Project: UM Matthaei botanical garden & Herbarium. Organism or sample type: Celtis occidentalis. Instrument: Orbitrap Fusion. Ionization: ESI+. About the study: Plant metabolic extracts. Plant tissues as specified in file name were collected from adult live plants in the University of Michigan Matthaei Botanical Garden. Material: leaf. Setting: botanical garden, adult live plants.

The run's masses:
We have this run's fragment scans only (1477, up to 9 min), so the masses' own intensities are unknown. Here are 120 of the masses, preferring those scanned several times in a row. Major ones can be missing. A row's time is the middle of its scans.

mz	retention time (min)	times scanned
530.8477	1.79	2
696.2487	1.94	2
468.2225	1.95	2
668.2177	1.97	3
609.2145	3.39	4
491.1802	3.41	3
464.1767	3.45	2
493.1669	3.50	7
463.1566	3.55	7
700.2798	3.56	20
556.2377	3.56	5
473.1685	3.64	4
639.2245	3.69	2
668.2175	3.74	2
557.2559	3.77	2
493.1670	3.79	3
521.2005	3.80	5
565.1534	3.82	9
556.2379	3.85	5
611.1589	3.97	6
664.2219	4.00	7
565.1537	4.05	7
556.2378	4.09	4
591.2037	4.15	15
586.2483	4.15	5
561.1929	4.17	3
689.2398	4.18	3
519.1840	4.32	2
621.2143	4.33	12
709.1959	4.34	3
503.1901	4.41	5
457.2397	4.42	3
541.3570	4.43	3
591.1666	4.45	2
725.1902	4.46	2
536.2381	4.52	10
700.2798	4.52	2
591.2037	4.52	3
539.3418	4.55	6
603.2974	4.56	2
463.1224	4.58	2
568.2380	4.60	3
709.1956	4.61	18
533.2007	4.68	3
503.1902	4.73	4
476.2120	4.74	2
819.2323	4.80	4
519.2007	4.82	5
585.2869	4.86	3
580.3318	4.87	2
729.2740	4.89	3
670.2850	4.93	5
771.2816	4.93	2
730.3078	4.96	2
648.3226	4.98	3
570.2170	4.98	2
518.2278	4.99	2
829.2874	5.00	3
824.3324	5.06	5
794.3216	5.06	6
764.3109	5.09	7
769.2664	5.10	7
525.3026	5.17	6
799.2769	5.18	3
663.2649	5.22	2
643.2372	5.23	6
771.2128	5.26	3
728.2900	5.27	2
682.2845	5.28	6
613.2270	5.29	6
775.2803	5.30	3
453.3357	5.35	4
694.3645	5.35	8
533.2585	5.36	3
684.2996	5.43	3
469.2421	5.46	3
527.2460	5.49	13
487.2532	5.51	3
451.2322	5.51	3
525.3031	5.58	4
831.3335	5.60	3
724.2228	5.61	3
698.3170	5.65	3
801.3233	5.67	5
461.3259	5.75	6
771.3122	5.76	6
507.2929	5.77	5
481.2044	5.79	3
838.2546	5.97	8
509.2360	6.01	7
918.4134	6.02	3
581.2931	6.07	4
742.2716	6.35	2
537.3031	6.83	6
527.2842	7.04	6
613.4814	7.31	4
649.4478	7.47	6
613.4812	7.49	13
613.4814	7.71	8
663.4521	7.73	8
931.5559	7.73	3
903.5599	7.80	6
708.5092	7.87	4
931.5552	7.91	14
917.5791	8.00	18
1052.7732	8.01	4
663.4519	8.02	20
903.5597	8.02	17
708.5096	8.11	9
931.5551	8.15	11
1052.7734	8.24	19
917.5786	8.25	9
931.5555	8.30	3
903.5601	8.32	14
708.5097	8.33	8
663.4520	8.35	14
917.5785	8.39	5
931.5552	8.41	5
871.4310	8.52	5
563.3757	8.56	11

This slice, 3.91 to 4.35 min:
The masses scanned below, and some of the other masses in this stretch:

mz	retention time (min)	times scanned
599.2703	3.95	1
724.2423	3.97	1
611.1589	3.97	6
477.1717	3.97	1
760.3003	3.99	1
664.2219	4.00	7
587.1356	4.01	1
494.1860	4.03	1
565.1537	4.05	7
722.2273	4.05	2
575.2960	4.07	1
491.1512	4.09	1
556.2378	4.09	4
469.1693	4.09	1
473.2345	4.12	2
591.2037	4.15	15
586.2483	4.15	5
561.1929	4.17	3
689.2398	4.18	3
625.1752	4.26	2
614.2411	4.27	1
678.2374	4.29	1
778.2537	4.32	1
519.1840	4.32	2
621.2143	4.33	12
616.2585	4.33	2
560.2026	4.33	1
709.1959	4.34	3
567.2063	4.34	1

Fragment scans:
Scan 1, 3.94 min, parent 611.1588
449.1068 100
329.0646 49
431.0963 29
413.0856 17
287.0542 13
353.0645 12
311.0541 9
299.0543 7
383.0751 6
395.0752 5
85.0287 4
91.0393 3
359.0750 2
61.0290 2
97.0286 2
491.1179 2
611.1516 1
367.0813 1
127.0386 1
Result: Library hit: O=c1cc(-c2ccc(O)c(O)c2)oc2c(C3OC(CO)C(O)C(O)C3OC3OC(CO)C(O)C(O)C3O)c(O)cc(O)c12; C27H30O16; [M+H]+. No standard was run, so an isomer is possible.
Assigned peaks: 491.1179 C23H23O12+ | 449.1068 C21H21O11+ | 431.0963 C21H19O10+ | 413.0856 C21H17O9+ | 383.0751 C20H15O8+ | 367.0813 C20H15O7+ | 359.0750 C18H15O8+ | 353.0645 C19H13O7+ | 329.0646 C17H13O7+ | 311.0541 C17H11O6+ | 299.0543 C16H11O6+ | 287.0542 C15H11O6+ | 127.0386 C6H7O3+ | 97.0286 C5H5O2+ | 91.0393 C3H7O3+ | 85.0287 C4H5O2+ | 61.0290 C2H5O2+

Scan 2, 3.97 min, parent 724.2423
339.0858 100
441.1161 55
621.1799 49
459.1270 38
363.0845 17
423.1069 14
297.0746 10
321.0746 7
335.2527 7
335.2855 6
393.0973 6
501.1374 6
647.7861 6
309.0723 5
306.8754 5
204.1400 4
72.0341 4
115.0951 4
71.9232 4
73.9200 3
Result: Tentative composition C31H43NNaO17+. Another ion of the same compound would help confirm this.
Assigned peaks: 501.1374 C23H26NaO11+ | 441.1161 C21H22NaO9+ | 423.1069 C21H20NaO8+ | 393.0973 C22H17O7+ | 363.0845 C19H16NaO6+ | 309.0723 C16H14NaO5+

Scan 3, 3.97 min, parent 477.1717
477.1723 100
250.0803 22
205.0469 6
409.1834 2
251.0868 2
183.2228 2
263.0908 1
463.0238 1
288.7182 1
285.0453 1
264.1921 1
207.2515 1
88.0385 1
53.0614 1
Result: Tentative composition C22H30NaO10+. A better scan would help confirm this.
Assigned peaks: 477.1723 precursor | 263.0908 C14H15O5+ | 251.0868 C20H11+ | 250.0803 C11H15NaO5+• | 205.0469 C9H10NaO4+

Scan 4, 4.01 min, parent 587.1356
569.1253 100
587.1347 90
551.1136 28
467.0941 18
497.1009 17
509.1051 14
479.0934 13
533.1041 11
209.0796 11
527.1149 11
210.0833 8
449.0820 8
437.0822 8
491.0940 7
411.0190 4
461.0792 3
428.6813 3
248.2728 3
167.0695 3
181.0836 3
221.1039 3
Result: Tentatively Schaftoside, O=c1cc(-c2ccc(O)cc2)oc2c(C3OCC(O)C(O)C3O)c(O)c(C3OC(CO)C(O)C(O)C3O)c(O)c12 (C26H28O14, [M+Na]+).
Possible structures for C26H28O14 [M+Na]+ (probability): Schaftoside, O=c1cc(-c2ccc(O)cc2)oc2c(C3OCC(O)C(O)C3O)c(O)c(C3OC(CO)C(O)C(O)C3O)c(O)c12: 0.61 | Isoschaftoside, O=c1cc(-c2ccc(O)cc2)oc2c(C3OC(CO)C(O)C(O)C3O)c(O)c(C3OCC(O)C(O)C3O)c(O)c12: 0.11 | COc1ccc(-c2cc(=O)c3c(O)c(C4OCC(O)C(O)C4O)c(O)c(C4OCC(O)C(O)C4O)c3o2)cc1O: 0.03 | not listed: 0.25
Assigned peaks: 587.1347 precursor | 569.1253 C26H26NaO13+ loss of H2O | 527.1149 C24H24NaO12+ loss of C2H4O2 | 509.1051 C24H22NaO11+ loss of C2H6O3 | 479.0934 C23H20NaO10+ | 467.0941 C22H20NaO10+ | 209.0796 C9H14NaO4+

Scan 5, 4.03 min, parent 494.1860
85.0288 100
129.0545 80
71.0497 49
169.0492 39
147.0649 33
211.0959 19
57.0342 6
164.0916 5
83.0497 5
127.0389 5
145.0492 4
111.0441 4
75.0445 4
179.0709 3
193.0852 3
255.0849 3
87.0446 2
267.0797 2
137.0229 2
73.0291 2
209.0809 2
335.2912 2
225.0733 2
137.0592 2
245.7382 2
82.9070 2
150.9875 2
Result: [M+NH4]+ of C20H28O13; a weak lead is COc1cc(C(=O)O)ccc1OC1OC(CO)C(O)C(O)C1OC1OC(C)C(O)C(O)C1O or something close to it.
Assigned peaks: 211.0959 C11H15O4+ | 169.0492 C8H9O4+ | 164.0916 C6H14NO4+ | 147.0649 C6H11O4+ | 129.0545 C6H9O3+ | 127.0389 C6H7O3+ | 85.0288 C4H5O2+ | 83.0497 C5H7O+ | 71.0497 C4H7O+ | 57.0342 C3H5O+

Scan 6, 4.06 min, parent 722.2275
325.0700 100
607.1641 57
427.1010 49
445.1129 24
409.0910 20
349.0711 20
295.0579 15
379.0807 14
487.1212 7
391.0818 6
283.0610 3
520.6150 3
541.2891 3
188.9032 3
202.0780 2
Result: Formula: undetermined. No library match.

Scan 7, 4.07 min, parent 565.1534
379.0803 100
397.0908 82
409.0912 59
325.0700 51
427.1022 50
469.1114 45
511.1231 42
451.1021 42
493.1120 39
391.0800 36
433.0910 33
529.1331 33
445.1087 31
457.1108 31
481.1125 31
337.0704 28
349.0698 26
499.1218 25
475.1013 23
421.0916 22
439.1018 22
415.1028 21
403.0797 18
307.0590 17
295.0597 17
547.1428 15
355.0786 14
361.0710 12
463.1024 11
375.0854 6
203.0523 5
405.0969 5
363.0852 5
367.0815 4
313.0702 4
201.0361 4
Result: Elutes with scan 4, and the two masses fit one molecule, C26H28O14, as [M+Na]+ there and [M+H]+ here. That would make the ion C26H29O14+.
Assigned peaks: 547.1428 C26H27O13+ loss of H2O | 529.1331 C26H25O12+ loss of 2 H2O | 511.1231 C26H23O11+ loss of 3 H2O | 499.1218 C25H23O11+ | 493.1120 C26H21O10+ | 481.1125 C25H21O10+ | 475.1013 C26H19O9+ | 469.1114 C24H21O10+ | 463.1024 C25H19O9+ | 451.1021 C24H19O9+ | 439.1018 C23H19O9+ | 433.0910 C24H17O8+ | 427.1022 C22H19O9+ | 421.0916 C23H17O8+ | 415.1028 C21H19O9+ | 405.0969 C23H17O7+ | 403.0797 C23H15O7+ | 397.0908 C21H17O8+ | 367.0815 C20H15O7+ | 337.0704 C19H13O6+ | 325.0700 C18H13O6+ | 307.0590 C18H11O5+ | 295.0597 C17H11O5+

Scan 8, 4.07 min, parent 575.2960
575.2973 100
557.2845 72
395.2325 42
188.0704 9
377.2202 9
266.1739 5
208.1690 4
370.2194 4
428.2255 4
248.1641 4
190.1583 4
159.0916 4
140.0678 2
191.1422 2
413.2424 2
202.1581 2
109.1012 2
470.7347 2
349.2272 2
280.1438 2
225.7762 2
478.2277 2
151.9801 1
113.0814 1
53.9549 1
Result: Losses from the precursor: H2O to 557.2845, C6H12O6 to 395.2325. Fragments with one fitting formula: 159.0916 C10H11N2+. Formula: undetermined. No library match.

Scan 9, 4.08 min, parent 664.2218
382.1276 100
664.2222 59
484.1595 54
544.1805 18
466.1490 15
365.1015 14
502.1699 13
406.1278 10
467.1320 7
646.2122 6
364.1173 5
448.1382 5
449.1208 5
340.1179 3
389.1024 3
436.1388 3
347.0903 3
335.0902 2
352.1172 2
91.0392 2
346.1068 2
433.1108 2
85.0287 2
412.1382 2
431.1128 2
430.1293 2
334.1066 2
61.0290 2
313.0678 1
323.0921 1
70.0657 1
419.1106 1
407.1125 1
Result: Losses from the precursor: C6H10O5 to 502.1699, C6H12O6 to 484.1595. Tentative formulas, best first: C31H38NO15+ 0.68. If C31H38NO15+: peaks explained: 646.2122 C31H36NO14+, 544.1805 C27H30NO11+, 502.1699 C25H28NO10+, 484.1595 C25H26NO9+, 467.1320 C25H23O9+, 466.1490 C25H24NO8+, 406.1278 C23H20NO6+, 382.1276 C21H20NO6+, 365.1015 C21H17O6+, 364.1173 C21H18NO5+. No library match.

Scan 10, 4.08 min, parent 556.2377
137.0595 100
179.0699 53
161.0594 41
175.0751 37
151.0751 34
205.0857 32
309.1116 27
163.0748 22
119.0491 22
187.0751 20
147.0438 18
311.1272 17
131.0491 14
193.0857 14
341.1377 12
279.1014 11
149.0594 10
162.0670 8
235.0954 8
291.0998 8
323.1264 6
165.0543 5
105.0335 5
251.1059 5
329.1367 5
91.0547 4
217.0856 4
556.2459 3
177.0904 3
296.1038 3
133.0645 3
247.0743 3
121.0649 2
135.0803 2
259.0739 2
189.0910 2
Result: [M+NH4]+ of C26H34O12; a weak lead is COc1cc(C(OC2OC(CO)C(O)C(O)C2O)C(CO)Oc2ccc(C=CCO)cc2OC)ccc1O or something close to it.
Assigned peaks: 556.2459 precursor | 279.1014 C18H15O3+ | 251.1059 C17H15O2+ | 217.0856 C13H13O3+ | 205.0857 C12H13O3+ | 193.0857 C11H13O3+ | 187.0751 C12H11O2+ | 179.0699 C10H11O3+ | 175.0751 C11H11O2+ | 165.0543 C9H9O3+ | 163.0748 C10H11O2+ | 161.0594 C10H9O2+ | 151.0751 C9H11O2+ | 149.0594 C9H9O2+ | 147.0438 C9H7O2+ | 137.0595 C8H9O2+ | 131.0491 C9H7O+ | 119.0491 C8H7O+ | 105.0335 C7H5O+ | 91.0547 C7H7+

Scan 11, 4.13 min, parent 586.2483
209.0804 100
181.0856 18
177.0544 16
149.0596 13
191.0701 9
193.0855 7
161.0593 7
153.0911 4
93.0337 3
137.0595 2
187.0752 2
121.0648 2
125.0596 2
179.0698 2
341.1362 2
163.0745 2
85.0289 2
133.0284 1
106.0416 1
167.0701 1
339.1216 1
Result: [M+NH4]+ of C27H36O13; a weak lead is Citrusin B, COc1cc(C(O)C(CO)Oc2c(OC)cc(C=CCO)cc2OC)ccc1OC1OC(CO)C(O)C(O)C1O or something close to it.
Possible structures for C27H36O13 [M+NH4]+ (probability): Citrusin B, COc1cc(C(O)C(CO)Oc2c(OC)cc(C=CCO)cc2OC)ccc1OC1OC(CO)C(O)C(O)C1O: 0.30 | Guaiacylglycerol beta-sinapyl ether 7-O-glucoside, COc1cc(C(OC2OC(CO)C(O)C(O)C2O)C(CO)Oc2c(OC)cc(C=CCO)cc2OC)ccc1O: 0.11 | COc1cc(C(O)C(CO)Oc2c(OC)cc(C=CCOC3OC(CO)C(O)C(O)C3O)cc2OC)ccc1O: 0.03 | not listed: 0.56
Assigned peaks: 209.0804 C11H13O4+ | 193.0855 C11H13O3+ | 191.0701 C11H11O3+ | 181.0856 C10H13O3+ | 177.0544 C10H9O3+ | 161.0593 C10H9O2+ | 153.0911 C9H13O2+ | 149.0596 C9H9O2+

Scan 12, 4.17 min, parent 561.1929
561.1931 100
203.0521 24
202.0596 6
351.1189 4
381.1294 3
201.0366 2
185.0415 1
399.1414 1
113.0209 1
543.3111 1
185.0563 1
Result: Elutes with scan 10, and together they fit one molecule, C26H34O12, as [M+NH4]+ there and [M+Na]+ here. [M+Na]+ of C26H34O12; a weak lead is COc1cc(C(OC2OC(CO)C(O)C(O)C2O)C(CO)Oc2ccc(C=CCO)cc2OC)ccc1O or something close to it. Class: Organooxygen compounds.
Possible structures for C26H34O12 [M+Na]+ (probability): COc1cc(C(OC2OC(CO)C(O)C(O)C2O)C(CO)Oc2ccc(C=CCO)cc2OC)ccc1O: 0.23 | COc1ccc(C(OC2OC(CO)C(O)C(O)C2O)C(CO)Oc2ccc(C=CCO)cc2OC)cc1O: 0.10 | Citrusin A, COc1cc(C=CCO)ccc1OC(CO)C(O)c1ccc(OC2OC(CO)C(O)C(O)C2O)c(OC)c1: 0.06 | COc1cc(C(O)C(COC2OC(CO)C(O)C(O)C2O)Oc2ccc(C=CCO)cc2OC)ccc1O: 0.05 | not listed: 0.56
Assigned peaks: 561.1931 precursor | 399.1414 C20H24NaO7+ | 381.1294 C20H22NaO6+ | 351.1189 C19H20NaO5+ | 203.0521 C6H12NaO6+ | 202.0596 C10H11NaO3+• | 201.0366 C6H10NaO6+ | 185.0415 C6H10NaO5+

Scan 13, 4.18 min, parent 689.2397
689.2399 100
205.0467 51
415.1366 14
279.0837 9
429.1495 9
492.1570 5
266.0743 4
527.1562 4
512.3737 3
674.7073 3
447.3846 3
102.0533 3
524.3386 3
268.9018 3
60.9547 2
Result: C32H42NaO15+; most likely C32H42O15 as [M+Na]+. No structure assigned. Another ion of the same compound would help confirm this.
Assigned peaks: 689.2399 precursor | 415.1366 C20H24NaO8+ | 279.0837 C12H16NaO6+ | 205.0467 C9H10NaO4+

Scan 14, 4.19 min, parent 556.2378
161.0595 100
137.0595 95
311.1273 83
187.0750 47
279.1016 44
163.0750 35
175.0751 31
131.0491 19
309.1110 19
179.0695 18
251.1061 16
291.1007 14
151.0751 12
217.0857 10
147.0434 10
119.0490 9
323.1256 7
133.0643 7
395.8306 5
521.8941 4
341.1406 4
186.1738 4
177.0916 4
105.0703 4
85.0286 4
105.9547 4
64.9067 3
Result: [M+NH4]+ of C26H34O12; a weak lead is COc1cc(C(OC2OC(CO)C(O)C(O)C2O)C(CO)Oc2ccc(C=CCO)cc2OC)ccc1O or something close to it.
Assigned peaks: 291.1007 C19H15O3+ | 279.1016 C18H15O3+ | 251.1061 C17H15O2+ | 217.0857 C13H13O3+ | 187.0750 C12H11O2+ | 179.0695 C10H11O3+ | 177.0916 C11H13O2+ | 175.0751 C11H11O2+ | 163.0750 C10H11O2+ | 161.0595 C10H9O2+ | 151.0751 C9H11O2+ | 147.0434 C9H7O2+ | 137.0595 C8H9O2+ | 133.0643 C9H9O+ | 131.0491 C9H7O+ | 119.0490 C8H7O+ | 105.0703 C8H9+

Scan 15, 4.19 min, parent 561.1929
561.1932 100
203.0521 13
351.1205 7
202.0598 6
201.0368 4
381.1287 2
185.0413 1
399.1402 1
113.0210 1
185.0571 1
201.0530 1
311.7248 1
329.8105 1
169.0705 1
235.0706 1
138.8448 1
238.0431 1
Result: Appears at about the same time as scan 10, and together they fit one molecule, C26H34O12, as [M+NH4]+ there and [M+Na]+ here. [M+Na]+ of C26H34O12; a weak lead is COc1cc(C(OC2OC(CO)C(O)C(O)C2O)C(CO)Oc2ccc(C=CCO)cc2OC)ccc1O or something close to it. Class: Organooxygen compounds.
Possible structures for C26H34O12 [M+Na]+ (probability): COc1cc(C(OC2OC(CO)C(O)C(O)C2O)C(CO)Oc2ccc(C=CCO)cc2OC)ccc1O: 0.23 | COc1ccc(C(OC2OC(CO)C(O)C(O)C2O)C(CO)Oc2ccc(C=CCO)cc2OC)cc1O: 0.10 | Citrusin A, COc1cc(C=CCO)ccc1OC(CO)C(O)c1ccc(OC2OC(CO)C(O)C(O)C2O)c(OC)c1: 0.06 | COc1cc(C(O)C(COC2OC(CO)C(O)C(O)C2O)Oc2ccc(C=CCO)cc2OC)ccc1O: 0.05 | not listed: 0.56
Assigned peaks: 561.1932 precursor | 399.1402 C20H24NaO7+ | 351.1205 C19H20NaO5+ | 203.0521 C6H12NaO6+ | 202.0598 C10H11NaO3+• | 201.0530 C10H10NaO3+ | 201.0368 C6H10NaO6+ | 185.0571 C10H10NaO2+ | 185.0413 C6H10NaO5+ | 169.0705 C5H13O6+ | 113.0210 C3H6NaO3+

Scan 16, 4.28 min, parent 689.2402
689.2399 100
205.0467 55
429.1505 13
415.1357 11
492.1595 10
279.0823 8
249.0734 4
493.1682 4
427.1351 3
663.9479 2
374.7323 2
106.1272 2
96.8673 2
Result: C32H42NaO15+; most likely C32H42O15 as [M+Na]+. No structure assigned.
Possible structures for C32H42O15 [M+Na]+ (probability): COc1cc(C(O)C(CO)Oc2c(OC)cc(C(O)C(CO)Oc3c(OC)cc(C(O)C(O)CO)cc3OC)cc2OC)ccc1O (in silico): 0.13 | not listed: 0.87
Assigned peaks: 689.2399 precursor | 493.1682 C22H30NaO11+ | 492.1595 C22H29NaO11+• | 429.1505 C21H26NaO8+ | 427.1351 C21H24NaO8+ | 415.1357 C20H24NaO8+ | 249.0734 C11H14NaO5+ | 205.0467 C9H10NaO4+

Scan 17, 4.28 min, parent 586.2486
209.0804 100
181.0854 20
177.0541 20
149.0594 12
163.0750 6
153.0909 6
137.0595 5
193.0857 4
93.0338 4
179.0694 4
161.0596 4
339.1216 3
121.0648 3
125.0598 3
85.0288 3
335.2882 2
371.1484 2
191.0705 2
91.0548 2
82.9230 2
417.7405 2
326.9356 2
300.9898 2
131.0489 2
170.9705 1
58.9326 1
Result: [M+NH4]+ of C27H36O13; a weak lead is Citrusin B, COc1cc(C(O)C(CO)Oc2c(OC)cc(C=CCO)cc2OC)ccc1OC1OC(CO)C(O)C(O)C1O or something close to it.
Possible structures for C27H36O13 [M+NH4]+ (probability): Citrusin B, COc1cc(C(O)C(CO)Oc2c(OC)cc(C=CCO)cc2OC)ccc1OC1OC(CO)C(O)C(O)C1O: 0.30 | Guaiacylglycerol beta-sinapyl ether 7-O-glucoside, COc1cc(C(OC2OC(CO)C(O)C(O)C2O)C(CO)Oc2c(OC)cc(C=CCO)cc2OC)ccc1O: 0.11 | COc1cc(C(O)C(CO)Oc2c(OC)cc(C=CCOC3OC(CO)C(O)C(O)C3O)cc2OC)ccc1O: 0.03 | not listed: 0.56
Assigned peaks: 209.0804 C11H13O4+ | 193.0857 C11H13O3+ | 181.0854 C10H13O3+ | 177.0541 C10H9O3+ | 163.0750 C10H11O2+ | 153.0909 C9H13O2+ | 149.0594 C9H9O2+ | 137.0595 C8H9O2+

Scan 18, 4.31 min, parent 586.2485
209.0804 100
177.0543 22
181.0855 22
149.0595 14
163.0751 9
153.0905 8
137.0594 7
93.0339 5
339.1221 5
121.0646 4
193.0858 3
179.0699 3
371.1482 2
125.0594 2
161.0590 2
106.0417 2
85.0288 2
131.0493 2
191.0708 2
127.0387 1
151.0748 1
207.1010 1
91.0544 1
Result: [M+NH4]+ of C27H36O13; a weak lead is Citrusin B, COc1cc(C(O)C(CO)Oc2c(OC)cc(C=CCO)cc2OC)ccc1OC1OC(CO)C(O)C(O)C1O or something close to it.
Possible structures for C27H36O13 [M+NH4]+ (probability): Citrusin B, COc1cc(C(O)C(CO)Oc2c(OC)cc(C=CCO)cc2OC)ccc1OC1OC(CO)C(O)C(O)C1O: 0.30 | Guaiacylglycerol beta-sinapyl ether 7-O-glucoside, COc1cc(C(OC2OC(CO)C(O)C(O)C2O)C(CO)Oc2c(OC)cc(C=CCO)cc2OC)ccc1O: 0.11 | COc1cc(C(O)C(CO)Oc2c(OC)cc(C=CCOC3OC(CO)C(O)C(O)C3O)cc2OC)ccc1O: 0.03 | not listed: 0.56
Assigned peaks: 209.0804 C11H13O4+ | 181.0855 C10H13O3+ | 177.0543 C10H9O3+ | 163.0751 C10H11O2+ | 153.0905 C9H13O2+ | 149.0595 C9H9O2+ | 137.0594 C8H9O2+ | 93.0339 C6H5O+

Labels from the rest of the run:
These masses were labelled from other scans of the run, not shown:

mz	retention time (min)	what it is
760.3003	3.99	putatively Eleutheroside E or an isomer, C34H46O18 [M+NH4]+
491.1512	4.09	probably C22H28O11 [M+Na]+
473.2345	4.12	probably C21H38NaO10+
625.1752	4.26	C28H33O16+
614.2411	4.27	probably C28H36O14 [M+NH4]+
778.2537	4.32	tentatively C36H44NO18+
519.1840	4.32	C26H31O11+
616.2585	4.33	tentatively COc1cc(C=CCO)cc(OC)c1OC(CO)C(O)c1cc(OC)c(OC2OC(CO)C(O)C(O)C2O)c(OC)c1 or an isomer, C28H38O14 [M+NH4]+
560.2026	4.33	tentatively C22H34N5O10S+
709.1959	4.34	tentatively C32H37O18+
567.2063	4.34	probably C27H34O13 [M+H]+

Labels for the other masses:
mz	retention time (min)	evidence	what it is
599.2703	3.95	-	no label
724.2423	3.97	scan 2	tentatively C31H43NNaO17+
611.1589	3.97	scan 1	putatively O=c1cc(-c2ccc(O)c(O)c2)oc2c(C3OC(CO)C(O)C(O)C3OC3OC(CO)C(O)C(O)C3O)c(O)cc(O)c12 or an isomer, C27H30O16 [M+H]+
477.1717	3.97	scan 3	tentatively C22H30NaO10+
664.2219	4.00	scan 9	no label
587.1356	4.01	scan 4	tentatively Schaftoside, C26H28O14 [M+Na]+
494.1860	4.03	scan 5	tentatively COc1cc(C(=O)O)ccc1OC1OC(CO)C(O)C(O)C1OC1OC(C)C(O)C(O)C1O or an isomer, C20H28O13 [M+NH4]+
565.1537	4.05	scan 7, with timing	probably [M+H]+ of the molecule that gives 587.1356 (tentatively Schaftoside)
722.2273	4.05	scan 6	no label
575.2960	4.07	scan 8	no label
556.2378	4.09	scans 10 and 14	tentatively COc1cc(C(OC2OC(CO)C(O)C(O)C2O)C(CO)Oc2ccc(C=CCO)cc2OC)ccc1O or an isomer, C26H34O12 [M+NH4]+
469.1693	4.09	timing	probably [M+H]+ of the molecule that gives 491.1512 (C22H28O11)
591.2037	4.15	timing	probably [M+Na]+ of the molecule that gives 586.2483 (tentatively Citrusin B or an isomer)
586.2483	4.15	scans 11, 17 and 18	tentatively Citrusin B or an isomer, C27H36O13 [M+NH4]+
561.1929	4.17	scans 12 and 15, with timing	probably [M+Na]+ of the molecule that gives 556.2378 (C26H34O12)
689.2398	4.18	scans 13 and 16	probably C32H42O15 [M+Na]+
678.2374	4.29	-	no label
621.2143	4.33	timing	probably [M+Na]+ of the molecule that gives 616.2585 (C28H38O14)

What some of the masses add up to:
- At 4.01 min, 2 masses probably come from one molecule, tentatively Schaftoside (C26H28O14): 587.1356 [M+Na]+ and 565.1537 [M+H]+.
- At 4.09 min, 2 masses probably come from one molecule, C22H28O11: 491.1512 [M+Na]+ and 469.1693 [M+H]+.
- At 4.09 min, 2 masses probably come from one molecule, tentatively COc1cc(C(OC2OC(CO)C(O)C(O)C2O)C(CO)Oc2ccc(C=CCO)cc2OC)ccc1O or an isomer (C26H34O12): 556.2378 [M+NH4]+ and 561.1929 [M+Na]+.
- At 4.15 min, 2 masses probably come from one molecule, tentatively Citrusin B or an isomer (C27H36O13): 586.2483 [M+NH4]+ and 591.2037 [M+Na]+.
- At 4.33 min, 2 masses probably come from one molecule, tentatively COc1cc(C=CCO)cc(OC)c1OC(CO)C(O)c1cc(OC)c(OC2OC(CO)C(O)C(O)C2O)c(OC)c1 or an isomer (C28H38O14): 616.2585 [M+NH4]+ and 621.2143 [M+Na]+.